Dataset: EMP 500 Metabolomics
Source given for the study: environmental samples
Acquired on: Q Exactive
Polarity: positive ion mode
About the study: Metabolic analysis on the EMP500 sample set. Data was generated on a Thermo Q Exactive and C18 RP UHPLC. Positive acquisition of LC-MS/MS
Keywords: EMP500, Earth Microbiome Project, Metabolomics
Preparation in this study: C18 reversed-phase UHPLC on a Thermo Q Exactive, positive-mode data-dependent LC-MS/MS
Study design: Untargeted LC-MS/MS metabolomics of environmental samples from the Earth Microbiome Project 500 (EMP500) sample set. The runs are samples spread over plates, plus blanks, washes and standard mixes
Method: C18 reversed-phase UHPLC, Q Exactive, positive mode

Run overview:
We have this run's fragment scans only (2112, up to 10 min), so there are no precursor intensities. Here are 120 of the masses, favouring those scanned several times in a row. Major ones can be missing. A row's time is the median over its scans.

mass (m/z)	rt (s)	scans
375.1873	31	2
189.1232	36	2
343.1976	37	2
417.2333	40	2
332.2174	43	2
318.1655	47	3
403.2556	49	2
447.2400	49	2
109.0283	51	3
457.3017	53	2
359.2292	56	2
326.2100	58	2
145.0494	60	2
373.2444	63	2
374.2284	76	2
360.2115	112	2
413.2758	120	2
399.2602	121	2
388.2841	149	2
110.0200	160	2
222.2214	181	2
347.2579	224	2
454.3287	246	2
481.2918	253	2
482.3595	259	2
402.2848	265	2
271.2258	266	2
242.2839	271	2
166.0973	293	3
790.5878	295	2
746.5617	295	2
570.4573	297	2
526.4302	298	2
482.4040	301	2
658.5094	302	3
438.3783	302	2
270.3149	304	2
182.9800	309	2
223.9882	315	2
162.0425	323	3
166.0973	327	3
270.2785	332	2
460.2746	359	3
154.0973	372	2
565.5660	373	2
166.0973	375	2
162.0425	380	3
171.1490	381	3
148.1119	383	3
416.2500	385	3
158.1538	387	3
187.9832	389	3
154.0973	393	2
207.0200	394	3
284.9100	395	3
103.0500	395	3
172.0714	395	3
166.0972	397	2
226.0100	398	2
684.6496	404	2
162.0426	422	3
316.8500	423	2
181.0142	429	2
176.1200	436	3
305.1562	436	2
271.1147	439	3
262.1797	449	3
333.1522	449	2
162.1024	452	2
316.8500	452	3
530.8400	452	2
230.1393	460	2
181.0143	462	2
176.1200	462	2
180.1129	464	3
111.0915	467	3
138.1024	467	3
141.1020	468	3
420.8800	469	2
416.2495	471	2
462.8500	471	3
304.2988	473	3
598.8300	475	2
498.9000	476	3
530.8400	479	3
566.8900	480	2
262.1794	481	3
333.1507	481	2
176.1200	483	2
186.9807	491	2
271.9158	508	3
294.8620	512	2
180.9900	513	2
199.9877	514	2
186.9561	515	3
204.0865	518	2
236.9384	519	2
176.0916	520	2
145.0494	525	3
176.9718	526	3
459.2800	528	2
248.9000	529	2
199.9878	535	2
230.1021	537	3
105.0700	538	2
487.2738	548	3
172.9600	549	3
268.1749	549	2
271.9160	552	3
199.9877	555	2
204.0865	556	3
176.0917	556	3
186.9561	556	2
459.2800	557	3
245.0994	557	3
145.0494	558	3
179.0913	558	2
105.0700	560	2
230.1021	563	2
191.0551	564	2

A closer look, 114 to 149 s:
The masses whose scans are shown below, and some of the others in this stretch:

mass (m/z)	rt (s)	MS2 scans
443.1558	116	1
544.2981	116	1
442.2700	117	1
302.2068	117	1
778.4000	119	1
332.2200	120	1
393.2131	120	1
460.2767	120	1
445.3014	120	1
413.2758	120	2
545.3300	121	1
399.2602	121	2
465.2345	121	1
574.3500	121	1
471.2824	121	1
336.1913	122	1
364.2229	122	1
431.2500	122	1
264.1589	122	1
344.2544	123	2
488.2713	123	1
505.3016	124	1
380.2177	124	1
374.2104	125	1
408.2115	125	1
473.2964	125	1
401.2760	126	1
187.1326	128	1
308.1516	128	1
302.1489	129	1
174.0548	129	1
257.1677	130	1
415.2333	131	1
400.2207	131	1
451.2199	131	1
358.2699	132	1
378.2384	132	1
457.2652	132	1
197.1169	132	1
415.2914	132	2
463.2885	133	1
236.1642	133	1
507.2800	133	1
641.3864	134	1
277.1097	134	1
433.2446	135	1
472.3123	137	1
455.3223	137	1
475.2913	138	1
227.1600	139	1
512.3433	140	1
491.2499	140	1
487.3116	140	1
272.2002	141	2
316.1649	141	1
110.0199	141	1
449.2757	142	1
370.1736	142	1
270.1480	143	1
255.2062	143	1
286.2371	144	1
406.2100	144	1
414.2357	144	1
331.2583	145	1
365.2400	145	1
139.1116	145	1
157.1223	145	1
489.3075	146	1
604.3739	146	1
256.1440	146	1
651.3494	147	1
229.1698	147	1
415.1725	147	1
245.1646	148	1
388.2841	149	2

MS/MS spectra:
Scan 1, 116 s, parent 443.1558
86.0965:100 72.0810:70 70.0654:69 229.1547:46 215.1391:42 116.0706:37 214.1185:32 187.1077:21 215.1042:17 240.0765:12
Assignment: Formula candidates: C21H23N4O7+ 0.20. Losses from the precursor: C8H13NO5 to 240.0765. By mass alone: 116.0706 C5H10NO2+, 86.0965 C5H12N+, 72.0810 C4H10N+, 70.0654 C4H8N+. Possible markers: 86.0965 (leucine or isoleucine immonium), 70.0654 (proline immonium).

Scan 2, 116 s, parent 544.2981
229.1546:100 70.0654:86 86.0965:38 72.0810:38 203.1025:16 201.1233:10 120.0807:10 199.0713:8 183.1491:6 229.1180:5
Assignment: C24H42N5O9+; most likely C24H41N5O9 as [M+H]+. No structure assigned. Confidence 0.71.
Assigned peaks: 229.1546 C11H21N2O3+; 229.1180 C10H17N2O4+; 203.1025 C8H15N2O4+; 201.1233 C9H17N2O3+; 199.0713 C8H11N2O4+; 183.1491 C10H19N2O+; 120.0807 C8H10N+; 86.0965 C5H12N+; 72.0810 C4H10N+; 70.0654 C4H8N+

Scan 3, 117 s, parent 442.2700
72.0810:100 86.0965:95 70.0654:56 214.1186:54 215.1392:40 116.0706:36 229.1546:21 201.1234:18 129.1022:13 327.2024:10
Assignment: C25H36N3O4+; most likely C25H35N3O4 as [M+H]+. No structure assigned. Confidence 0.86. Class: Phenols. This scan alone may not settle the call.
Assigned peaks: 229.1546 C11H21N2O3+; 215.1392 C10H19N2O3+; 214.1186 C9H16N3O3+; 201.1234 C9H17N2O3+; 129.1022 C6H13N2O+; 116.0706 C5H10NO2+; 86.0965 C5H12N+; 72.0810 C4H10N+; 70.0654 C4H8N+
Possible structures for C25H35N3O4 [M+H]+ (probability): NCCCCN(CCCNC(=O)CCc1ccc(O)cc1)C(=O)CCc1ccc(O)cc1 (in silico), p=0.13; O=C(CCc1ccc(O)cc1)NCCCCNCCCNC(=O)CCc1ccc(O)cc1 (in silico), p=0.03; not listed, p=0.84

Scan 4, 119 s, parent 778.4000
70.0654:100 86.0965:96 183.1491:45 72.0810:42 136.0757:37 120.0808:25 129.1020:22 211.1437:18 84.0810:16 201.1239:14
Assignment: Best ion formula, uncertain: C36H56N7O12+. Confidence 0.66.
Assigned peaks: 211.1437 C11H19N2O2+; 201.1239 C9H17N2O3+; 183.1491 C10H19N2O+; 136.0757 C8H10NO+; 129.1020 C6H13N2O+; 120.0808 C8H10N+; 86.0965 C5H12N+; 84.0810 C5H10N+; 72.0810 C4H10N+; 70.0654 C4H8N+

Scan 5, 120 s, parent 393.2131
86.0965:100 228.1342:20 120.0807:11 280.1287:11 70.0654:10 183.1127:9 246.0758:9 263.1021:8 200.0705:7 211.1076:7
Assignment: [M+H]+ of C19H28N4O5; a weak lead is Leu-Asn-Phe, CC(C)CC(N)C(=O)NC(CC(N)=O)C(=O)NC(Cc1ccccc1)C(=O)O or something close to it. Confidence 0.52. Class: Polypeptides.
Assigned peaks: 280.1287 C13H18N3O4+ (loss of C6H11NO); 263.1021 C13H15N2O4+ (loss of C6H14N2O); 246.0758 C13H12NO4+ (loss of C6H17N3O); 228.1342 C10H18N3O3+ (loss of C9H11NO2); 211.1076 C10H15N2O3+ (loss of C9H14N2O2); 200.0705 C12H10NO2+ (loss of C7H19N3O3); 183.1127 C9H15N2O2+; 120.0807 C8H10N+; 86.0965 C5H12N+; 70.0654 C4H8N+
Possible structures for C19H28N4O5 [M+H]+ (probability): Leu-Asn-Phe, CC(C)CC(N)C(=O)NC(CC(N)=O)C(=O)NC(Cc1ccccc1)C(=O)O, p=0.30; Ile-Asn-Phe, CCC(C)C(N)C(=O)NC(CC(N)=O)C(=O)NC(Cc1ccccc1)C(=O)O, p=0.10; not listed, p=0.60

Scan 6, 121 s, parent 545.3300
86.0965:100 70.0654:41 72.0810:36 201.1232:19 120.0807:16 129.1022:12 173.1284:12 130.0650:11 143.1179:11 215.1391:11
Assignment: Best ion formula, uncertain: C24H45N6O8+. The call may need more than this one scan. Confidence 0.62.
Assigned peaks: 215.1391 C10H19N2O3+; 201.1232 C9H17N2O3+; 173.1284 C8H17N2O2+; 143.1179 C7H15N2O+; 130.0650 C9H8N+; 129.1022 C6H13N2O+; 120.0807 C8H10N+; 86.0965 C5H12N+; 72.0810 C4H10N+; 70.0654 C4H8N+

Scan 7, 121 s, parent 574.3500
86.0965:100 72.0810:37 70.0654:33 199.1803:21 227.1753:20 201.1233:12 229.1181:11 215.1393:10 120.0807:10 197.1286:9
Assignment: By mass alone: 120.0807 C8H10N+, 86.0965 C5H12N+, 72.0810 C4H10N+, 70.0654 C4H8N+. Possible markers: 86.0965 (leucine or isoleucine immonium), 70.0654 (proline immonium).

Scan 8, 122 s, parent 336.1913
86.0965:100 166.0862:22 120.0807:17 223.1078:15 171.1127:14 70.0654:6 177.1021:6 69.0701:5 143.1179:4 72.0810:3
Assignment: [M+H]+ of C17H25N3O4; a weak lead is Ile-Gly-Phe, CCC(C)C(N)C(=O)NCC(=O)NC(Cc1ccccc1)C(=O)O or something close to it. Confidence 0.61.
Assigned peaks: 223.1078 C11H15N2O3+ (loss of C6H11NO); 177.1021 C10H13N2O+ (loss of C7H13NO3); 171.1127 C8H15N2O2+ (loss of C9H11NO2); 166.0862 C9H12NO2+ (loss of C8H14N2O2); 143.1179 C7H15N2O+ (loss of C10H11NO3); 120.0807 C8H10N+; 86.0965 C5H12N+; 70.0654 C4H8N+; 69.0701 C5H9+

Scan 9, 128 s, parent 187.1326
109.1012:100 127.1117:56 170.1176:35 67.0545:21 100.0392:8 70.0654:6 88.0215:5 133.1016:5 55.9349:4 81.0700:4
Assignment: C10H19O3+; most likely C10H18O3 as [M+H]+. No structure assigned. Confidence 0.81.
Assigned peaks: 133.1016 C10H13+ (loss of 3 H2O); 127.1117 C8H15O+ (loss of C2H4O2); 109.1012 C8H13+ (loss of C2H6O3); 67.0545 C5H7+ (loss of C5H12O3)

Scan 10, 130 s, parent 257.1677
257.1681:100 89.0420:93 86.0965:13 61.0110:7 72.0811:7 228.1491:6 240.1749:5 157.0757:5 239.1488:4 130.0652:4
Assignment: Best ion formula, uncertain: C13H25N2OS+. Confidence 0.58.
Assigned peaks: 257.1681 C13H25N2OS+ (precursor); 130.0652 C9H8N+; 89.0420 C4H9S+ (loss of C9H16N2O); 86.0965 C5H12N+ (loss of C8H13NOS); 72.0811 C4H10N+ (loss of C9H15NOS); 61.0110 C2H5S+ (loss of C11H20N2O)

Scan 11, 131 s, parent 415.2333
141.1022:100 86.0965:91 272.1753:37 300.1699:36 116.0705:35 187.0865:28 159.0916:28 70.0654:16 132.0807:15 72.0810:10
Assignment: [M+H]+ of C22H30N4O4; a weak lead is CC(C)CC(N)C(=O)NC(Cc1c[nH]c2ccccc12)C(=O)N1CCCC1C(=O)O or something close to it. Confidence 0.52.
Assigned peaks: 300.1699 C17H22N3O2+ (loss of C5H9NO2); 272.1753 C16H22N3O+ (loss of C6H9NO3); 187.0865 C11H11N2O+; 159.0916 C10H11N2+; 141.1022 C7H13N2O+; 132.0807 C9H10N+; 116.0705 C5H10NO2+; 86.0965 C5H12N+; 72.0810 C4H10N+; 70.0654 C4H8N+
Possible structures for C22H30N4O4 [M+H]+ (probability): CC(C)CC(N)C(=O)NC(Cc1c[nH]c2ccccc12)C(=O)N1CCCC1C(=O)O, p=0.35; CCC(C)C(N)C(=O)NC(Cc1c[nH]c2ccccc12)C(=O)N1CCCC1C(=O)O, p=0.06; CCC(C)C(NC(=O)C(N)Cc1c[nH]c2ccccc12)C(=O)N1CCCC1C(=O)O, p=0.03; not listed, p=0.56

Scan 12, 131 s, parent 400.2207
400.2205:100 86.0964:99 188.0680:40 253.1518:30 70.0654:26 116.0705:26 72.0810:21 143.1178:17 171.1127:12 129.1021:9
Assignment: By mass alone: 143.1178 C7H15N2O+, 129.1021 C6H13N2O+, 116.0705 C5H10NO2+, 86.0964 C5H12N+, 72.0810 C4H10N+, 70.0654 C4H8N+. Possible markers: 86.0964 (leucine or isoleucine immonium), 70.0654 (proline immonium).

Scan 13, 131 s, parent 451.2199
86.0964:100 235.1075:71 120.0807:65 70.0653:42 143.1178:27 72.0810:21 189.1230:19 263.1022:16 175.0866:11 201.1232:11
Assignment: Best ion formula, uncertain: C21H31N4O7+. Confidence 0.69.
Assigned peaks: 263.1022 C13H15N2O4+ (loss of C8H16N2O3); 235.1075 C12H15N2O3+; 201.1232 C9H17N2O3+; 189.1230 C8H17N2O3+; 175.0866 C10H11N2O+; 143.1178 C7H15N2O+; 120.0807 C8H10N+; 86.0964 C5H12N+; 72.0810 C4H10N+; 70.0653 C4H8N+

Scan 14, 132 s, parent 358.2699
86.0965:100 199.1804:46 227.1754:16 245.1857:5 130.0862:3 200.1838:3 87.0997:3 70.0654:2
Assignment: C18H36N3O4+; most likely C18H35N3O4 as [M+H]+. No structure assigned. Confidence 0.99.
Assigned peaks: 245.1857 C12H25N2O3+ (loss of C6H11NO); 227.1754 C12H23N2O2+ (loss of C6H13NO2); 199.1804 C11H23N2O+ (loss of C7H13NO3); 86.0965 C5H12N+
Possible structures for C18H35N3O4 [M+H]+ (probability): Leu-leu-leu, CC(C)CC(N)C(=O)NC(CC(C)C)C(=O)NC(CC(C)C)C(=O)O, p=0.15; Ile-Ile-Ile, CCC(C)C(N)C(=O)NC(C(=O)NC(C(=O)O)C(C)CC)C(C)CC, p=0.04; not listed, p=0.81

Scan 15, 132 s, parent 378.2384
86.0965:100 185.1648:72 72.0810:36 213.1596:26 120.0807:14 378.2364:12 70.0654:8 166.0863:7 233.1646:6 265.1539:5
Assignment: [M+H]+ of C20H31N3O4; a weak lead is Leu-Val-Phe, CC(C)CC(N)C(=O)NC(C(=O)NC(Cc1ccccc1)C(=O)O)C(C)C or something close to it. Confidence 0.52.
Assigned peaks: 378.2364 C20H32N3O4+ (precursor); 265.1539 C14H21N2O3+ (loss of C6H11NO); 233.1646 C14H21N2O+ (loss of C6H11NO3); 213.1596 C11H21N2O2+ (loss of C9H11NO2); 185.1648 C10H21N2O+ (loss of C10H11NO3); 166.0863 C9H12NO2+; 120.0807 C8H10N+; 86.0965 C5H12N+; 72.0810 C4H10N+; 70.0654 C4H8N+
Possible structures for C20H31N3O4 [M+H]+ (probability): Leu-Val-Phe, CC(C)CC(N)C(=O)NC(C(=O)NC(Cc1ccccc1)C(=O)O)C(C)C, p=0.18; Ile-Val-Phe, CCC(C)C(N)C(=O)NC(C(=O)NC(Cc1ccccc1)C(=O)O)C(C)C, p=0.09; Val-Ile-Phe, CCC(C)C(NC(=O)C(N)C(C)C)C(=O)NC(Cc1ccccc1)C(=O)O, p=0.03; not listed, p=0.70

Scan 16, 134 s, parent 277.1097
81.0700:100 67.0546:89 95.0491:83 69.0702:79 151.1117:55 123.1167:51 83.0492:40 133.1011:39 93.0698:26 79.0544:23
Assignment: Formula candidates: C12H21O5S+ 0.78; C15H18ClN2O+ 0.22. The first would be C12H20O5S as [M+H]+. If C12H21O5S+: assigned product ions: 151.1117 C10H15O+, 133.1011 C10H13+, 123.1167 C9H15+, 95.0491 C6H7O+, 93.0698 C7H9+, 83.0492 C5H7O+, 81.0700 C6H9+, 79.0544 C6H7+, 69.0702 C5H9+, 67.0546 C5H7+.

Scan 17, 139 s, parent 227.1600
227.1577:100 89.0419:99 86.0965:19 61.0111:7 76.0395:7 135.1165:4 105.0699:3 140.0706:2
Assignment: No confident match or formula.

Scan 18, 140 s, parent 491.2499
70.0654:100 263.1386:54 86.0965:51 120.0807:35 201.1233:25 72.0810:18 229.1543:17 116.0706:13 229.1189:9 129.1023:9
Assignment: Best ion formula, uncertain: C24H35N4O7+. Confidence 0.86.
Assigned peaks: 263.1386 C14H19N2O3+; 229.1543 C11H21N2O3+; 229.1189 C10H17N2O4+; 201.1233 C9H17N2O3+; 129.1023 C6H13N2O+; 120.0807 C8H10N+; 116.0706 C5H10NO2+; 86.0965 C5H12N+; 72.0810 C4H10N+; 70.0654 C4H8N+

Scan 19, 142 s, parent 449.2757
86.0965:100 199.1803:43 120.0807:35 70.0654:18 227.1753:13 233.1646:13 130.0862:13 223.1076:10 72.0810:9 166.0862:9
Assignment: [M+H]+ of C23H36N4O5; a weak lead is CC(C)CC(N)C(=O)NC(CC(C)C)C(=O)NCC(=O)NC(Cc1ccccc1)C(=O)O or something close to it. Confidence 0.52.
Assigned peaks: 233.1646 C14H21N2O+; 227.1753 C12H23N2O2+; 223.1076 C11H15N2O3+; 199.1803 C11H23N2O+; 166.0862 C9H12NO2+; 130.0862 C6H12NO2+; 120.0807 C8H10N+; 86.0965 C5H12N+; 72.0810 C4H10N+; 70.0654 C4H8N+

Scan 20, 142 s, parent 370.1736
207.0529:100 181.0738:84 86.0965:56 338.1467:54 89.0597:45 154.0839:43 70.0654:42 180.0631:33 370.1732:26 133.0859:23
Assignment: Best ion formula, uncertain: C18H25N3NaO4+. Confidence 0.62.
Assigned peaks: 370.1732 C18H25N3NaO4+ (precursor); 338.1467 C17H21N3NaO3+ (loss of CH4O); 207.0529 C11H8N2NaO+ (loss of C7H17NO3); 181.0738 C10H10N2Na+ (loss of C8H15NO4); 180.0631 C7H11NNaO3+ (loss of C11H14N2O); 154.0839 C6H13NNaO2+; 86.0965 C5H12N+; 70.0654 C4H8N+

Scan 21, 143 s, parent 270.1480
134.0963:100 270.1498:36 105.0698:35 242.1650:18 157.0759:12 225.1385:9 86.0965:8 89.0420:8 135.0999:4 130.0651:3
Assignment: Best ion formula, uncertain: C17H20NO2+. Confidence 0.81.
Assigned peaks: 270.1498 C17H20NO2+ (precursor); 134.0963 C9H12N+ (loss of C8H8O2); 105.0698 C8H9+ (loss of C9H11NO2); 86.0965 C5H12N+ (loss of C12H8O2)

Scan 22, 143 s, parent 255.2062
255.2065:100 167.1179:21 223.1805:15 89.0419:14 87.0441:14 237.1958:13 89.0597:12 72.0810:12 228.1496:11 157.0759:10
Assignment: Losses from the precursor: H2O to 237.1958, CH4O to 223.1805. By mass alone: 167.1179 C9H15N2O+, 89.0597 C4H9O2+, 87.0441 C4H7O2+, 72.0810 C4H10N+. Possible markers: 89.0597 (polyethylene glycol unit).

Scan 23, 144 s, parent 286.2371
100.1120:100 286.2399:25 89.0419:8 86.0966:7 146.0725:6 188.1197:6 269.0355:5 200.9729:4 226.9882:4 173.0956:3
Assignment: Ion formula C16H32NO3+; adduct and structure open. This scan alone may not settle the call. Confidence 0.95.

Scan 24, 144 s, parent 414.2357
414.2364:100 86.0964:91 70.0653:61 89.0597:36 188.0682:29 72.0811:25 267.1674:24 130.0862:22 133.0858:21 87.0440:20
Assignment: [M+Na]+ of C21H33N3O4; a weak lead is Leu-Leu-Phe, CC(C)CC(N)C(=O)NC(CC(C)C)C(=O)NC(Cc1ccccc1)C(=O)O or something close to it. Another ion of the same compound would help confirm this. Confidence 0.51.
Assigned peaks: 414.2364 C21H33N3NaO4+ (precursor); 267.1674 C12H24N2NaO3+ (loss of C9H9NO); 188.0682 C9H11NNaO2+; 130.0862 C6H12NO2+; 87.0440 C4H7O2+; 86.0964 C5H12N+; 72.0811 C4H10N+; 70.0653 C4H8N+

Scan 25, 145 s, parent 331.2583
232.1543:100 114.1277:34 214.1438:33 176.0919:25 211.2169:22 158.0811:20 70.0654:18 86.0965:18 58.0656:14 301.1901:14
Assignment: Formula candidates: C17H35N2O4+ 0.50. If C17H35N2O4+: fragments: 232.1543 C11H22NO4+, 214.1438 C11H20NO3+, 211.2169 C13H27N2+, 176.0919 C7H14NO4+, 158.0811 C7H12NO3+, 114.1277 C7H16N+, 86.0965 C5H12N+, 70.0654 C4H8N+, 58.0656 C3H8N+.

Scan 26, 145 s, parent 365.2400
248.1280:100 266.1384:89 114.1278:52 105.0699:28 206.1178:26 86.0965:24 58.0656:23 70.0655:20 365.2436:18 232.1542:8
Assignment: Best ion formula, uncertain: C18H34N2NaO4+. Another ion of the same compound would help confirm this.

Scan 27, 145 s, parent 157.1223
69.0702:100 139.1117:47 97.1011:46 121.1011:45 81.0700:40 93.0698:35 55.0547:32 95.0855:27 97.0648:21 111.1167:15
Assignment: [M+H]+ of C9H16O2; a weak lead is Delta-nonalactone, CCCCC1CCCC(=O)O1 or something close to it. Confidence 0.50. Class: Lactones.
Assigned peaks: 139.1117 C9H15O+ (loss of H2O); 121.1011 C9H13+ (loss of 2 H2O); 111.1167 C8H15+ (loss of CH2O2); 97.1011 C7H13+ (loss of C2H4O2); 97.0648 C6H9O+ (loss of C3H8O); 95.0855 C7H11+ (loss of C2H6O2); 93.0698 C7H9+; 81.0700 C6H9+ (loss of C3H8O2); 69.0702 C5H9+ (loss of C4H8O2); 55.0547 C4H7+ (loss of C5H10O2)
Possible structures for C9H16O2 [M+H]+ (probability): Delta-nonalactone, CCCCC1CCCC(=O)O1, p=0.28; -Nonanolactone, CCCCCC1CCC(=O)O1, p=0.14; 3-Methyl-4-octanolide, CCCCC1OC(=O)CC1C, p=0.05; 4-Hydroxynonenal, CCCCCC(O)C=CC=O, p=0.03; not listed, p=0.50

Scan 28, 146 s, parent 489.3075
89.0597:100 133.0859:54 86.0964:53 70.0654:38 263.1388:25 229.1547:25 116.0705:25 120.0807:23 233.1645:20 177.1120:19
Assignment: C26H41N4O5+; most likely C26H40N4O5 as [M+H]+. No structure assigned. This scan alone may not settle the call. Confidence 0.88.
Assigned peaks: 263.1388 C14H19N2O3+; 233.1645 C14H21N2O+; 229.1547 C11H21N2O3+; 120.0807 C8H10N+; 116.0705 C5H10NO2+; 86.0964 C5H12N+; 70.0654 C4H8N+

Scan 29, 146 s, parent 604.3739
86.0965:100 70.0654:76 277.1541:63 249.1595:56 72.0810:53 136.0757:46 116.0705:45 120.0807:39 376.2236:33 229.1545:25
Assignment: Formula candidates: C36H50N3O5+ 0.22. By mass alone: 136.0757 C8H10NO+, 120.0807 C8H10N+, 116.0705 C5H10NO2+, 86.0965 C5H12N+, 72.0810 C4H10N+, 70.0654 C4H8N+. Possible markers: 136.0757 (tyrosine immonium), 120.0807 (phenylalanine immonium), 86.0965 (leucine or isoleucine immonium).

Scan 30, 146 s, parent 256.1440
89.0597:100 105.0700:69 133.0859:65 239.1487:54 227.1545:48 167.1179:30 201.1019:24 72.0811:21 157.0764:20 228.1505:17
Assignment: Losses from the precursor: CO to 228.1505. By mass alone: 167.1179 C9H15N2O+, 157.0764 C10H9N2+, 133.0859 C6H13O3+, 105.0700 C8H9+, 89.0597 C4H9O2+, 72.0811 C4H10N+. Possible markers: 133.0859 (polyethylene glycol unit), 89.0597 (polyethylene glycol unit).

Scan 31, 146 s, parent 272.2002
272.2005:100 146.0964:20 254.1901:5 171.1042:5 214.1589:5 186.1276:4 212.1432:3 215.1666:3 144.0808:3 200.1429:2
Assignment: C18H26NO+; most likely C18H25NO as [M+H]+. No structure assigned. Confidence 0.86.
Assigned peaks: 272.2005 C18H26NO+ (precursor); 254.1901 C18H24N+ (loss of H2O); 215.1666 C15H21N+•; 214.1589 C15H20N+ (loss of C3H6O); 212.1432 C15H18N+ (loss of C3H8O); 200.1429 C14H18N+ (loss of C4H8O); 186.1276 C13H16N+ (loss of C5H10O); 171.1042 C12H13N+•; 146.0964 C10H12N+ (loss of C8H14O); 144.0808 C10H10N+ (loss of C8H16O)

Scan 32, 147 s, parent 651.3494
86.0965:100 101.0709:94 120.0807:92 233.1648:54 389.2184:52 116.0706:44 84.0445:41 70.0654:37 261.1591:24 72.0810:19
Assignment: C34H47N6O7+; most likely C34H46N6O7 as [M+H]+. No structure assigned. Confidence 0.76.
Assigned peaks: 389.2184 C20H29N4O4+; 261.1591 C15H21N2O2+; 233.1648 C14H21N2O+; 120.0807 C8H10N+; 116.0706 C5H10NO2+; 101.0709 C4H9N2O+; 86.0965 C5H12N+; 84.0445 C4H6NO+; 72.0810 C4H10N+; 70.0654 C4H8N+

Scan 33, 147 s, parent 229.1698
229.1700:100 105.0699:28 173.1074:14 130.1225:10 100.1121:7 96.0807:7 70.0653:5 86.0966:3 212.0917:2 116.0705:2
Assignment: Ion formula C15H21N2+; adduct and structure open. Confidence 0.99.
Assigned peaks: 229.1700 C15H21N2+ (precursor); 173.1074 C11H13N2+ (loss of C4H8); 105.0699 C8H9+ (loss of C7H12N2); 100.1121 C6H14N+ (loss of C9H7N); 96.0807 C6H10N+ (loss of C9H11N); 86.0966 C5H12N+ (loss of C10H9N); 70.0653 C4H8N+ (loss of C11H13N)
Possible structures for C15H21N2 [M]+ (probability): 1-butyl-3-(2-phenylethyl)imidazol-1-ium, CCCC[n+]1ccn(CCc2ccccc2)c1, p=0.35; not listed, p=0.65

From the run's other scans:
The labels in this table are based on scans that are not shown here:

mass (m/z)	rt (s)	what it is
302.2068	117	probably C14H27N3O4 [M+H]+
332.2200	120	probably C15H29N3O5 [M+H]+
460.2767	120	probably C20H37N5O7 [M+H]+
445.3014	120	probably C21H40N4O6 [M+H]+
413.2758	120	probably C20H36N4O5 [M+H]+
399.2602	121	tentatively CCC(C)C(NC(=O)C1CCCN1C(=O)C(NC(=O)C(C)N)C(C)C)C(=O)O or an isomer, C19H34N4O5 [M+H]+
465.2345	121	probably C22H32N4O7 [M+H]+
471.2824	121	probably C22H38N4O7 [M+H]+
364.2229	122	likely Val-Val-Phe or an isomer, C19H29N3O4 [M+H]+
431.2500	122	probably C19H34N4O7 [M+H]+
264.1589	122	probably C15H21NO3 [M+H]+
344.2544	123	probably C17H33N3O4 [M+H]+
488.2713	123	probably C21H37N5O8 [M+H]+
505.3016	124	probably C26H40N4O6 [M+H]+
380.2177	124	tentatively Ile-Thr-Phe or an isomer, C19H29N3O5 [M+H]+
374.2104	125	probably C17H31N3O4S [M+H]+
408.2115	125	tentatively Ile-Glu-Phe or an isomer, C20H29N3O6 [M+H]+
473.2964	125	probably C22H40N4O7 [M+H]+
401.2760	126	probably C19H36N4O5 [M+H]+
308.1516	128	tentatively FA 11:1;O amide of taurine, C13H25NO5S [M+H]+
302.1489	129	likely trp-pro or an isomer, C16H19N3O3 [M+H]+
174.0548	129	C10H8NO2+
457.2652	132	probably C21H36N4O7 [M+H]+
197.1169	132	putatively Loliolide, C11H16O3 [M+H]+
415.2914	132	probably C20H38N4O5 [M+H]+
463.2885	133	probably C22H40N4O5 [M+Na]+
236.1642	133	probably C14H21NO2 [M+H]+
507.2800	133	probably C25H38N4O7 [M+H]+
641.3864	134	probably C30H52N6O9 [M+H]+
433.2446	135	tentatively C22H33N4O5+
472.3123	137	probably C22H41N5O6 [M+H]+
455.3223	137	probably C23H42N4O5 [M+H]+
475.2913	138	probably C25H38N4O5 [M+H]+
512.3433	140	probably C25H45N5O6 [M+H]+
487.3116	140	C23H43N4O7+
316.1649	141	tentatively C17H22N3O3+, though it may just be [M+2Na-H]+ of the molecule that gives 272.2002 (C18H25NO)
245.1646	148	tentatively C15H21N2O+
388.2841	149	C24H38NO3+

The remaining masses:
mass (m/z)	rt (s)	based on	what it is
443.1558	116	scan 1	unknown
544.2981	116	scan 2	probably C24H41N5O9 [M+H]+
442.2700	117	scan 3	probably C25H35N3O4 [M+H]+
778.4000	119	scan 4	tentatively C36H56N7O12+
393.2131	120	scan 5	tentatively Leu-Asn-Phe or an isomer, C19H28N4O5 [M+H]+
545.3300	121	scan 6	tentatively C24H45N6O8+
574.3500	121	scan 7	unknown
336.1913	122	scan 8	tentatively Ile-Gly-Phe or an isomer, C17H25N3O4 [M+H]+
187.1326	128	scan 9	probably C10H18O3 [M+H]+
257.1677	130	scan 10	tentatively C13H25N2OS+
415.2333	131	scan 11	tentatively CC(C)CC(N)C(=O)NC(Cc1c[nH]c2ccccc12)C(=O)N1CCCC1C(=O)O or an isomer, C22H30N4O4 [M+H]+
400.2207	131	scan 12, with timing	probably [M+Na]+ of the molecule that gives 378.2384 (tentatively Leu-Val-Phe or an isomer)
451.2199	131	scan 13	tentatively C21H31N4O7+
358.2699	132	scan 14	probably C18H35N3O4 [M+H]+
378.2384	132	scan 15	tentatively Leu-Val-Phe or an isomer, C20H31N3O4 [M+H]+
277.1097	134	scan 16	unknown
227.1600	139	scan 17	unknown
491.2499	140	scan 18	tentatively C24H35N4O7+
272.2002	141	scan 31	probably C18H25NO [M+H]+
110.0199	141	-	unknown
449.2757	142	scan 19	tentatively CC(C)CC(N)C(=O)NC(CC(C)C)C(=O)NCC(=O)NC(Cc1ccccc1)C(=O)O or an isomer, C23H36N4O5 [M+H]+
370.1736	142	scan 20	tentatively C18H25N3NaO4+
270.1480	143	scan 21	tentatively C17H20NO2+
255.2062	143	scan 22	unknown
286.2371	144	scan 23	probably C16H32NO3+
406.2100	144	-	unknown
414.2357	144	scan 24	tentatively Leu-Leu-Phe or an isomer, C21H33N3O4 [M+Na]+
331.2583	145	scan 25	unknown
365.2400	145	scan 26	tentatively C18H34N2NaO4+
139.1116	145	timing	probably [M+H-H2O]+ of the molecule that gives 157.1223 (tentatively Delta-nonalactone or an isomer)
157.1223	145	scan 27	tentatively Delta-nonalactone or an isomer, C9H16O2 [M+H]+
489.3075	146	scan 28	probably C26H40N4O5 [M+H]+
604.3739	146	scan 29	unknown
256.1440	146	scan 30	unknown
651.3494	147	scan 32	probably C34H46N6O7 [M+H]+
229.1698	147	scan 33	C15H21N2+
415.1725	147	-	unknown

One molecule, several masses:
- At 132 s, 2 masses probably come from one molecule, tentatively Leu-Val-Phe or an isomer (C20H31N3O4): 378.2384 [M+H]+ and 400.2207 [M+Na]+.
- At 145 s, 2 masses probably come from one molecule, tentatively Delta-nonalactone or an isomer (C9H16O2): 157.1223 [M+H]+ and 139.1116 [M+H-H2O]+.